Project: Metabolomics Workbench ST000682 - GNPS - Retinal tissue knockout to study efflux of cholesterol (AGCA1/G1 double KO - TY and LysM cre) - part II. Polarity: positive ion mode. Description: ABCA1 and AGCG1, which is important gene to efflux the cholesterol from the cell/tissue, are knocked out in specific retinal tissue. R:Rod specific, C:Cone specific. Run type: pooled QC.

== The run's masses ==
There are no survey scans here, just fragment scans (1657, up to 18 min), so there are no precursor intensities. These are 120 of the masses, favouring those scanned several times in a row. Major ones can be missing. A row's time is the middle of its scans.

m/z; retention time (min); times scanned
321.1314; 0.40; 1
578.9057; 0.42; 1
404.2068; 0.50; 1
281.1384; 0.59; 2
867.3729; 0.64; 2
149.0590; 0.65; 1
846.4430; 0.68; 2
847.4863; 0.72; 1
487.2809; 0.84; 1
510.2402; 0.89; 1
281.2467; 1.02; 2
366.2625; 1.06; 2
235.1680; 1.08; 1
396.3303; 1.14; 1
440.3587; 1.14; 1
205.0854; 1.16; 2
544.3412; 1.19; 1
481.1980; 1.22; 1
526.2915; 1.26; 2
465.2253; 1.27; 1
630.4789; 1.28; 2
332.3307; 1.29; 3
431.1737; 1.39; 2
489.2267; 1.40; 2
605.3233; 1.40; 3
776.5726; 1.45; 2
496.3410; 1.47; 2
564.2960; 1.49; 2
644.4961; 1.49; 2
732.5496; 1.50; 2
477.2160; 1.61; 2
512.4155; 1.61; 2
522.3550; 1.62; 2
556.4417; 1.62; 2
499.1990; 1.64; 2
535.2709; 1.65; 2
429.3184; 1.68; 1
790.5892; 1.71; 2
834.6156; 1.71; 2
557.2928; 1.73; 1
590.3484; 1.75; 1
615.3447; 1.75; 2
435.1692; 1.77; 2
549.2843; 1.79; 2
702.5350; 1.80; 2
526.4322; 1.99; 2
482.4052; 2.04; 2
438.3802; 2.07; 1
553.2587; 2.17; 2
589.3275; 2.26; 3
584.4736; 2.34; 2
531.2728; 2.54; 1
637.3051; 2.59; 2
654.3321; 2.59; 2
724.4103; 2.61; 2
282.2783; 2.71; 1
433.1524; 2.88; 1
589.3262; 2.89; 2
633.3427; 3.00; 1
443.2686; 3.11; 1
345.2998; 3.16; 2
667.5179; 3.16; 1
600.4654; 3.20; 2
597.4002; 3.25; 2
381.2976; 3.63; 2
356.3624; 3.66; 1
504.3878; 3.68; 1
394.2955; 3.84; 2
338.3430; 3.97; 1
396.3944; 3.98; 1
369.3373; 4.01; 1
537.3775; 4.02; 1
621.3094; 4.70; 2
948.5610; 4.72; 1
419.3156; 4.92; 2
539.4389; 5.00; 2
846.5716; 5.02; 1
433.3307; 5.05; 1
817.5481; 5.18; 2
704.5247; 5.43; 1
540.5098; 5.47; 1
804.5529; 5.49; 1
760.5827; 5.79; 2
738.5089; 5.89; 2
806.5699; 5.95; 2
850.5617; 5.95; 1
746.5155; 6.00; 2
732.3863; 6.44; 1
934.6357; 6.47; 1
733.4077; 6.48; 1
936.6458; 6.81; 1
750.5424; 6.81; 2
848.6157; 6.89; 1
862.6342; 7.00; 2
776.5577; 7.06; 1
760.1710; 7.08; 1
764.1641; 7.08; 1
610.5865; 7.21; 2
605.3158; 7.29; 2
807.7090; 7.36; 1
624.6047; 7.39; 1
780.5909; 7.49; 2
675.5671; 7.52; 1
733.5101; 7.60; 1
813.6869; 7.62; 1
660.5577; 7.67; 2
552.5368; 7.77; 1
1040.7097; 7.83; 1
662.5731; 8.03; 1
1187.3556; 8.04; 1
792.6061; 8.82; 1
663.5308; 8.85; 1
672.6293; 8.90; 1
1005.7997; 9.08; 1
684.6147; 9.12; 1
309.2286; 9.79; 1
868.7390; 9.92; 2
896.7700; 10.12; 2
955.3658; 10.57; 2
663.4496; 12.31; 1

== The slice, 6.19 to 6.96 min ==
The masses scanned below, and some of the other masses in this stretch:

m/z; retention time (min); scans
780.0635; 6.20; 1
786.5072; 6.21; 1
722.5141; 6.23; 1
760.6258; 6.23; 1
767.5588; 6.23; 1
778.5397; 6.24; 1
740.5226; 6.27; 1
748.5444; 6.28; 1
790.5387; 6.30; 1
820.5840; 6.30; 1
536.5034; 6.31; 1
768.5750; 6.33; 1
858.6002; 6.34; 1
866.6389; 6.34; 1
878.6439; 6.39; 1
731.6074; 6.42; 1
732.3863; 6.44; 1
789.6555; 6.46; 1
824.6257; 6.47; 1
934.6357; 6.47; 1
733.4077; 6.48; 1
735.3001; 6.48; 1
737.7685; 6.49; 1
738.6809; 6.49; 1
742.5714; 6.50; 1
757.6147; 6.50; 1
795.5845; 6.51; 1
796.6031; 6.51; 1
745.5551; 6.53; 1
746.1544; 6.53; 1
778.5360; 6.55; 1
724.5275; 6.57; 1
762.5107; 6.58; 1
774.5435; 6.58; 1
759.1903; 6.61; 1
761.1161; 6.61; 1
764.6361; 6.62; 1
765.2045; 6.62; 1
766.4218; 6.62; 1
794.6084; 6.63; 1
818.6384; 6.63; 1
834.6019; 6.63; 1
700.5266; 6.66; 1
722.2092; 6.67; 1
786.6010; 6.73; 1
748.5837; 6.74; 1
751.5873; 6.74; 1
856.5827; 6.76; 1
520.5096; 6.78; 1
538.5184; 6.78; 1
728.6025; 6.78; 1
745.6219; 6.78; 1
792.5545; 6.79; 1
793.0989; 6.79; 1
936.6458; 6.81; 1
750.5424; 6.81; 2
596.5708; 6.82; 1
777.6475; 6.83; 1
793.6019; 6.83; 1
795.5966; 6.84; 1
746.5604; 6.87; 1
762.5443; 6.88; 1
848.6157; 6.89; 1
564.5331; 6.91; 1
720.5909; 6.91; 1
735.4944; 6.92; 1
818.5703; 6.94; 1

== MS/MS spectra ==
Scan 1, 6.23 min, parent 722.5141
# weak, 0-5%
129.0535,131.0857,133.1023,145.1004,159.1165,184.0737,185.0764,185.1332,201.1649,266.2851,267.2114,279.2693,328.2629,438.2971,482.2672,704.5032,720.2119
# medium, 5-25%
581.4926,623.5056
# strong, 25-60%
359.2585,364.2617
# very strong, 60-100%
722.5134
Ion formula C41H73NO7P+; adduct and structure open. Confidence 1.00. Likely class: Glycerophospholipids.
Assigned peaks: m/z 184.0737 C5H15NO4P+ | m/z 279.2693 C19H35O+ | m/z 359.2585 C23H35O3+ | m/z 482.2672 C25H41NO6P+ | m/z 623.5056 C41H67O4+ | m/z 704.5032 C41H71NO6P+ (loss of H2O) | m/z 722.5134 C41H73NO7P+ precursor

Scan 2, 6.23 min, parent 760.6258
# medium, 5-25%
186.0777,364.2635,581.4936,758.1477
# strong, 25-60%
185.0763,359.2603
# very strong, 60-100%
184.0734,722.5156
Lipid: PC O-35:1 (C43H86NO7P, [M+H]+).
Assigned peaks: m/z 184.0734 C5H15NO4P+ | m/z 359.2603 C23H35O3+ | m/z 581.4936 C32H70O6P+

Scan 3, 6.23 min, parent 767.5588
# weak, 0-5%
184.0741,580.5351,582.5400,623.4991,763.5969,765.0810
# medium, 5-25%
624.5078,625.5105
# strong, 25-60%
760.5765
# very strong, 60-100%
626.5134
Tentative composition C42H81NaO8P+. This ion alone may not settle the call.

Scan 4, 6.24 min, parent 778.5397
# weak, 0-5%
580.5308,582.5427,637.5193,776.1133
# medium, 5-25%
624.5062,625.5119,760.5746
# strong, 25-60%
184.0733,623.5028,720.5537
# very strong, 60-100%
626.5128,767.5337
Ion C44H77NO8P+, likely [M+H]+ of C44H76NO8P; structure open.

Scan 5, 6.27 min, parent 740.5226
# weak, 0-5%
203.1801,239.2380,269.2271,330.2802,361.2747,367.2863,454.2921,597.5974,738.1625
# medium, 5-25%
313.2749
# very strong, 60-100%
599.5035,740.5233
phosphatidylethanolamine; PE 36:4; C41H74NO8P; [M+H]+.
Assigned peaks: m/z 313.2749 C19H37O3+ | m/z 599.5035 C39H67O4+ | m/z 740.5233 C41H75NO8P+ precursor

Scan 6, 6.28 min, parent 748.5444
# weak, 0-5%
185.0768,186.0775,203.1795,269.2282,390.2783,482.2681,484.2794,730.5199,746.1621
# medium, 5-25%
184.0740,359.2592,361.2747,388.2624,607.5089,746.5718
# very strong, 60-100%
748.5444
Tentative composition C40H79NO9P+. Confidence 0.56.
Assigned peaks: m/z 184.0740 C5H15NO4P+ | m/z 359.2592 C23H35O3+ | m/z 361.2747 C23H37O3+ | m/z 607.5089 C34H72O6P+ | m/z 748.5444 C40H79NO9P+ precursor

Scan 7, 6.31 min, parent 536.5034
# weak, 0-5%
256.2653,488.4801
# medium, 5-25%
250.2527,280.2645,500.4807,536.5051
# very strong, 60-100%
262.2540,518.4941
Ion C34H66NO3+, likely [M+H]+ of C34H65NO3; structure open. Confidence 1.00. Likely class: Sphingolipids.
Assigned peaks: m/z 250.2527 C17H32N+ | m/z 262.2540 C18H32N+ | m/z 280.2645 C18H34NO+ | m/z 500.4807 C34H62NO+ (loss of 2 H2O) | m/z 518.4941 C34H64NO2+ (loss of H2O) | m/z 536.5051 C34H66NO3+ precursor

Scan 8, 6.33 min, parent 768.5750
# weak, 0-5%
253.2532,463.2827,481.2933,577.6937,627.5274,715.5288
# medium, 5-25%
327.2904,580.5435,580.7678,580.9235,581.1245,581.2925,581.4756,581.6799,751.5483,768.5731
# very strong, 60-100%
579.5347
[M+NH4]+ of PG 34:0, C40H79O10P (rule-based lipid annotation).
Assigned peaks: m/z 253.2532 C17H33O+ | m/z 327.2904 C20H39O3+ | m/z 579.5347 C37H71O4+ | m/z 751.5483 C40H80O10P+ (loss of NH3) | m/z 768.5731 C40H83NO10P+ precursor

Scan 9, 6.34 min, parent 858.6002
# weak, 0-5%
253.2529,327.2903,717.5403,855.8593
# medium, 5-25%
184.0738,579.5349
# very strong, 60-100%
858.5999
Level 3: PC 42:8 | C50H84NO8P | [M+H]+.
Assigned peaks: m/z 184.0738 C5H15NO4P+ | m/z 327.2903 C20H39O3+ | m/z 579.5349 C37H71O4+ | m/z 858.5999 C50H85NO8P+ precursor

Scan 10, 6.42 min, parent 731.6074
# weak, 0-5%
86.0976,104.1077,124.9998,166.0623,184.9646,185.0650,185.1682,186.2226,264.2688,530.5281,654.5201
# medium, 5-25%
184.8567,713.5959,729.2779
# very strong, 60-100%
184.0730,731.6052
Fragments are those of a sphingomyelin. Mass fits SM 36:1;O2, C41H83N2O6P, as [M+H]+.
Assigned peaks: m/z 124.9998 C2H6O4P+ | m/z 184.0730 C5H15NO4P+ | m/z 713.5959 C41H82N2O5P+ (loss of H2O) | m/z 731.6052 C41H84N2O6P+ precursor

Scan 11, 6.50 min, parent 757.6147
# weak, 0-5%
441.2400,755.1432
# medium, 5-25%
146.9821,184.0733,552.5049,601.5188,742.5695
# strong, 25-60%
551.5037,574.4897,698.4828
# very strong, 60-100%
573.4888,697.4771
Tentative composition C51H81O4+.

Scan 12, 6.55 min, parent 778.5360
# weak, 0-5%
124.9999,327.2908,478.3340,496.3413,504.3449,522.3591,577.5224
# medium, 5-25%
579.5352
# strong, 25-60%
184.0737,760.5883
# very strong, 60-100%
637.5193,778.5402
Ion formula C44H77NO8P+; adduct and structure open. Confidence 0.97. Likely class: Glycerophospholipids.
Assigned peaks: m/z 184.0737 C5H15NO4P+ | m/z 579.5352 C37H71O4+ | m/z 637.5193 C42H69O4+ | m/z 778.5402 C44H77NO8P+ precursor

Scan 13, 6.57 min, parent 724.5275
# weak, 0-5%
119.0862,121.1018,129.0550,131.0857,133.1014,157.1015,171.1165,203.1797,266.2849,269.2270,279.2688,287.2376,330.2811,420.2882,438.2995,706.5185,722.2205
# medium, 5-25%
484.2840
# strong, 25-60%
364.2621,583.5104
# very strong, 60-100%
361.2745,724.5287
Ion formula C41H75NO7P+; adduct and structure open. Confidence 1.00. Likely class: Glycerophospholipids.
Assigned peaks: m/z 203.1797 C15H23+ | m/z 266.2849 C18H36N+ | m/z 269.2270 C20H29+ | m/z 279.2688 C19H35O+ | m/z 361.2745 C23H37O3+ | m/z 484.2840 C25H43NO6P+ | m/z 583.5104 C39H67O3+ | m/z 706.5185 C41H73NO6P+ (loss of H2O) | m/z 724.5287 C41H75NO7P+ precursor

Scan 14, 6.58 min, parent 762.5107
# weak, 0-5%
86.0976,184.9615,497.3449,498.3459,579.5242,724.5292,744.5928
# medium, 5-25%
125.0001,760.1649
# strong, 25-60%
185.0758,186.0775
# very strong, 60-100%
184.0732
Tentative composition C41H74NNaO8P+. Confidence 0.78. Likely class: Glycerophospholipids.

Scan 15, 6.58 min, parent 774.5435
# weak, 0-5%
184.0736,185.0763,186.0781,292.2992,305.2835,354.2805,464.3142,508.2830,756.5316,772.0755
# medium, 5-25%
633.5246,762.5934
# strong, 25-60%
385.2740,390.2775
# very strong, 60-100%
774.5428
Ion formula C45H77NO7P+; adduct and structure open. Confidence 1.00. Likely class: Glycerophospholipids.
Assigned peaks: m/z 184.0736 C5H15NO4P+ | m/z 508.2830 C27H43NO6P+ | m/z 633.5246 C43H69O3+ | m/z 756.5316 C45H75NO6P+ (loss of H2O) | m/z 774.5428 C45H77NO7P+ precursor

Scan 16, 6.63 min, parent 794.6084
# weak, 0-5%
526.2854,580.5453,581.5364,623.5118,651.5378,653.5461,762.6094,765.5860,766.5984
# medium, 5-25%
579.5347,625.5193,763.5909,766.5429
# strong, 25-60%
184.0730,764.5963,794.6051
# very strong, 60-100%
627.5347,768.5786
Tentative composition C46H85NO7P+. Confidence 0.51.
Assigned peaks: m/z 184.0730 C5H15NO4P+ | m/z 579.5347 C37H71O4+ | m/z 627.5347 C41H71O4+ | m/z 764.5963 C45H83NO6P+ (loss of CH2O) | m/z 765.5860 C45H82O7P+ (loss of CH3N) | m/z 794.6051 C46H85NO7P+ precursor

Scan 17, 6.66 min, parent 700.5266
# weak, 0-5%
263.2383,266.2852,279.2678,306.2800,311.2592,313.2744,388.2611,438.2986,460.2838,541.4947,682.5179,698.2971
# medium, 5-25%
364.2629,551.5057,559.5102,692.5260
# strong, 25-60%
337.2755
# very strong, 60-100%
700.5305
Ion formula C39H75NO7P+; adduct and structure open. Confidence 1.00. Likely class: Glycerophospholipids.
Assigned peaks: m/z 279.2678 C19H35O+ | m/z 337.2755 C21H37O3+ | m/z 460.2838 C23H43NO6P+ | m/z 551.5057 C35H67O4+ | m/z 559.5102 C37H67O3+ | m/z 700.5305 C39H75NO7P+ precursor

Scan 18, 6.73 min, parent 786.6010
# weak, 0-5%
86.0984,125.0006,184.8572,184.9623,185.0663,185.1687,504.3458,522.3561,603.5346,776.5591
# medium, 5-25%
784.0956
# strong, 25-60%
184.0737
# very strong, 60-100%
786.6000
Fragments are those of a phosphatidylcholine. Mass fits PC 36:2, C44H84NO8P, as [M+H]+.
Assigned peaks: m/z 125.0006 C2H6O4P+ | m/z 184.0737 C5H15NO4P+ | m/z 522.3561 C26H53NO7P+ | m/z 786.6000 C44H85NO8P+ precursor

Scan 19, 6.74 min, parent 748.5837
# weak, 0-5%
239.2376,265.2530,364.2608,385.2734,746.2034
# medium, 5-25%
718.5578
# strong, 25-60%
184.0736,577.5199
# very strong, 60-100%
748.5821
A weak lead: PC 33:0, C41H83NO8P, [M]+. Confidence 0.58.
Assigned peaks: m/z 184.0736 C5H15NO4P+ | m/z 577.5199 C37H69O4+ | m/z 748.5821 C41H83NO8P+ precursor

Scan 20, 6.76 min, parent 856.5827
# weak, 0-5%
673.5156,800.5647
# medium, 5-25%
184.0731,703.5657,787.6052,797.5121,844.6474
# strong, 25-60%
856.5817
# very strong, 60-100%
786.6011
Ion formula C48H84NNaO8P+; adduct and structure open. A better scan would help confirm this.

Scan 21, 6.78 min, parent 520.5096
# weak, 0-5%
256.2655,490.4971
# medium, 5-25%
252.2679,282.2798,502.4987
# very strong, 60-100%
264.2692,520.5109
Ion formula C34H66NO2+; adduct and structure open. Confidence 1.00. Likely class: Sphingolipids.
Assigned peaks: m/z 252.2679 C17H34N+ | m/z 264.2692 C18H34N+ | m/z 282.2798 C18H36NO+ | m/z 502.4987 C34H64NO+ (loss of H2O) | m/z 520.5109 C34H66NO2+ precursor

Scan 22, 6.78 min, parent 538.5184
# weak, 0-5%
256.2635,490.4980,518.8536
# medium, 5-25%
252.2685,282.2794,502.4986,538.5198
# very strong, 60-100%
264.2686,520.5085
ceramide; Cer 18:1;O2/16:0; C34H67NO3; [M+H]+.
Assigned peaks: m/z 252.2685 C17H34N+ | m/z 264.2686 C18H34N+ | m/z 282.2794 C18H36NO+ | m/z 502.4986 C34H64NO+ (loss of 2 H2O) | m/z 520.5085 C34H66NO2+ (loss of H2O) | m/z 538.5198 C34H68NO3+ precursor

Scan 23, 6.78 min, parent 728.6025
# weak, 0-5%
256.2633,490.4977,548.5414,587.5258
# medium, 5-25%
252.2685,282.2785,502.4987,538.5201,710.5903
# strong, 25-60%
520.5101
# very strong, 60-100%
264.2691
[M+H]+ of HexCer 18:1;O2/18:0, C42H81NO8 (rule-based lipid annotation).
Assigned peaks: m/z 252.2685 C17H34N+ | m/z 264.2691 C18H34N+ | m/z 282.2785 C18H36NO+ | m/z 502.4987 C34H64NO+ | m/z 520.5101 C34H66NO2+ | m/z 538.5201 C34H68NO3+ | m/z 710.5903 C42H80NO7+ (loss of H2O)

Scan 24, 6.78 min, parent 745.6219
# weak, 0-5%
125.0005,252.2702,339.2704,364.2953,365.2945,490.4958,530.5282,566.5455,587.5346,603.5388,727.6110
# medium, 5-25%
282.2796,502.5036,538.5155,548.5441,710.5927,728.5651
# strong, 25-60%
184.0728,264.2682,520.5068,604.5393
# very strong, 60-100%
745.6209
Lipid: SM 37:1;O2 (C42H85N2O6P, [M+H]+).
Assigned peaks: m/z 184.0728 C5H15NO4P+ | m/z 252.2702 C17H34N+ | m/z 264.2682 C18H34N+ | m/z 282.2796 C18H36NO+ | m/z 520.5068 C34H66NO2+ | m/z 548.5441 C36H70NO2+ | m/z 745.6209 C42H86N2O6P+ precursor

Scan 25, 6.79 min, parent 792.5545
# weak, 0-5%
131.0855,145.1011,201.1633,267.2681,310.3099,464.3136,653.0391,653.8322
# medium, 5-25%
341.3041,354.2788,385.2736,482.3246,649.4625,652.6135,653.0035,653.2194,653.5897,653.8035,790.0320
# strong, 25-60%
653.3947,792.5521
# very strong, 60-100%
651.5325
Lipid: PE 40:6 (C45H78NO8P, [M+H]+).
Assigned peaks: m/z 267.2681 C18H35O+ | m/z 341.3041 C21H41O3+ | m/z 649.4625 C38H66O6P+ | m/z 653.5897 C44H77O3+ | m/z 792.5521 C45H79NO8P+ precursor

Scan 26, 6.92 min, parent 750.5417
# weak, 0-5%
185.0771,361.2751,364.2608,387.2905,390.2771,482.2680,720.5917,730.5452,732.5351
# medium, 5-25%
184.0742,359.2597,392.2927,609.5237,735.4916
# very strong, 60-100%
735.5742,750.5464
Tentative composition C43H77NO7P+.

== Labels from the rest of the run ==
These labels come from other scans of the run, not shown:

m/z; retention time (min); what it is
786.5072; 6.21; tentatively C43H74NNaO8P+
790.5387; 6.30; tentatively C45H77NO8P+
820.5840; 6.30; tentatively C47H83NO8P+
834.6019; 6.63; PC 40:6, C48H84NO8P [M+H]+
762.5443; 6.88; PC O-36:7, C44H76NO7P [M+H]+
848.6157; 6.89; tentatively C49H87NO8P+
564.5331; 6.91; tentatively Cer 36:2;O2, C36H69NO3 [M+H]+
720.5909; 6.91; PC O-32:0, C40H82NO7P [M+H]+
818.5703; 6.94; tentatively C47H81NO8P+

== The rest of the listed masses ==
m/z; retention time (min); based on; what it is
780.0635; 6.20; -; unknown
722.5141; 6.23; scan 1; C41H73NO7P+
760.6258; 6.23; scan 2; PC O-35:1, C43H86NO7P [M+H]+
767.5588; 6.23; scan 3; tentatively C42H81NaO8P+
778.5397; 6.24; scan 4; probably C44H76NO8P [M+H]+
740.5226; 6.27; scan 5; PE 36:4, C41H74NO8P [M+H]+
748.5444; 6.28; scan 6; tentatively C40H79NO9P+
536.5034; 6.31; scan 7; probably C34H65NO3 [M+H]+
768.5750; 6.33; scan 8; PG 34:0 or its isomer BMP, C40H79O10P [M+NH4]+
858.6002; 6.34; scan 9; PC 42:8, C50H84NO8P [M+H]+
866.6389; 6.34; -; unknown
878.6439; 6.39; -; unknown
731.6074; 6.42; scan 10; SM 36:1;O2, C41H83N2O6P [M+H]+
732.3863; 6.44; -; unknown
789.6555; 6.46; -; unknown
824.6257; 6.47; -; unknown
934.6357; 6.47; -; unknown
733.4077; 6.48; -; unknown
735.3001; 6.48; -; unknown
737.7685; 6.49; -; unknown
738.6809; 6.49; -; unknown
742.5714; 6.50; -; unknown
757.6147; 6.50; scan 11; tentatively C51H81O4+
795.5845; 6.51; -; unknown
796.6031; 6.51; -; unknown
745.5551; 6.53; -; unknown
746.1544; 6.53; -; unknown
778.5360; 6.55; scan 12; C44H77NO8P+
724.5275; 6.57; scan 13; C41H75NO7P+
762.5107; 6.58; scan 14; tentatively C41H74NNaO8P+
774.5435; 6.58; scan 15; C45H77NO7P+
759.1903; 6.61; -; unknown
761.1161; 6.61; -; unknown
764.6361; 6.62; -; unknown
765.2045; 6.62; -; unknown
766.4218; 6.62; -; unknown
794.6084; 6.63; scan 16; tentatively C46H85NO7P+
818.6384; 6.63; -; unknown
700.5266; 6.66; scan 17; C39H75NO7P+
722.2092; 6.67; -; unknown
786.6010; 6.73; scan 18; PC 36:2, C44H84NO8P [M+H]+
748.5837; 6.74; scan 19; tentatively PC 33:0, C41H83NO8P [M]+
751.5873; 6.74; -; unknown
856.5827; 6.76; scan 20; probably C48H84NNaO8P+
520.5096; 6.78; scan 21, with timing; probably [M+H-H2O]+ of the molecule that gives 538.5184 (Cer 18:1;O2/16:0)
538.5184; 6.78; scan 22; Cer 18:1;O2/16:0, C34H67NO3 [M+H]+
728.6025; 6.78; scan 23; HexCer 18:1;O2/18:0, C42H81NO8 [M+H]+
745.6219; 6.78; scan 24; SM 37:1;O2, C42H85N2O6P [M+H]+
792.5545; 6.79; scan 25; PE 40:6, C45H78NO8P [M+H]+
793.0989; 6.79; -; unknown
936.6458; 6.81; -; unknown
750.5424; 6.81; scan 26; tentatively C43H77NO7P+
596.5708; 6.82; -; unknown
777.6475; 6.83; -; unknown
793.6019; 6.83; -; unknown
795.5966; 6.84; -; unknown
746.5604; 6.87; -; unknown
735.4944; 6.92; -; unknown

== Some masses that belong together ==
- At 6.78 min, 2 masses probably come from one molecule, Cer 18:1;O2/16:0 (C34H67NO3): 538.5184 [M+H]+ and 520.5096 [M+H-H2O]+.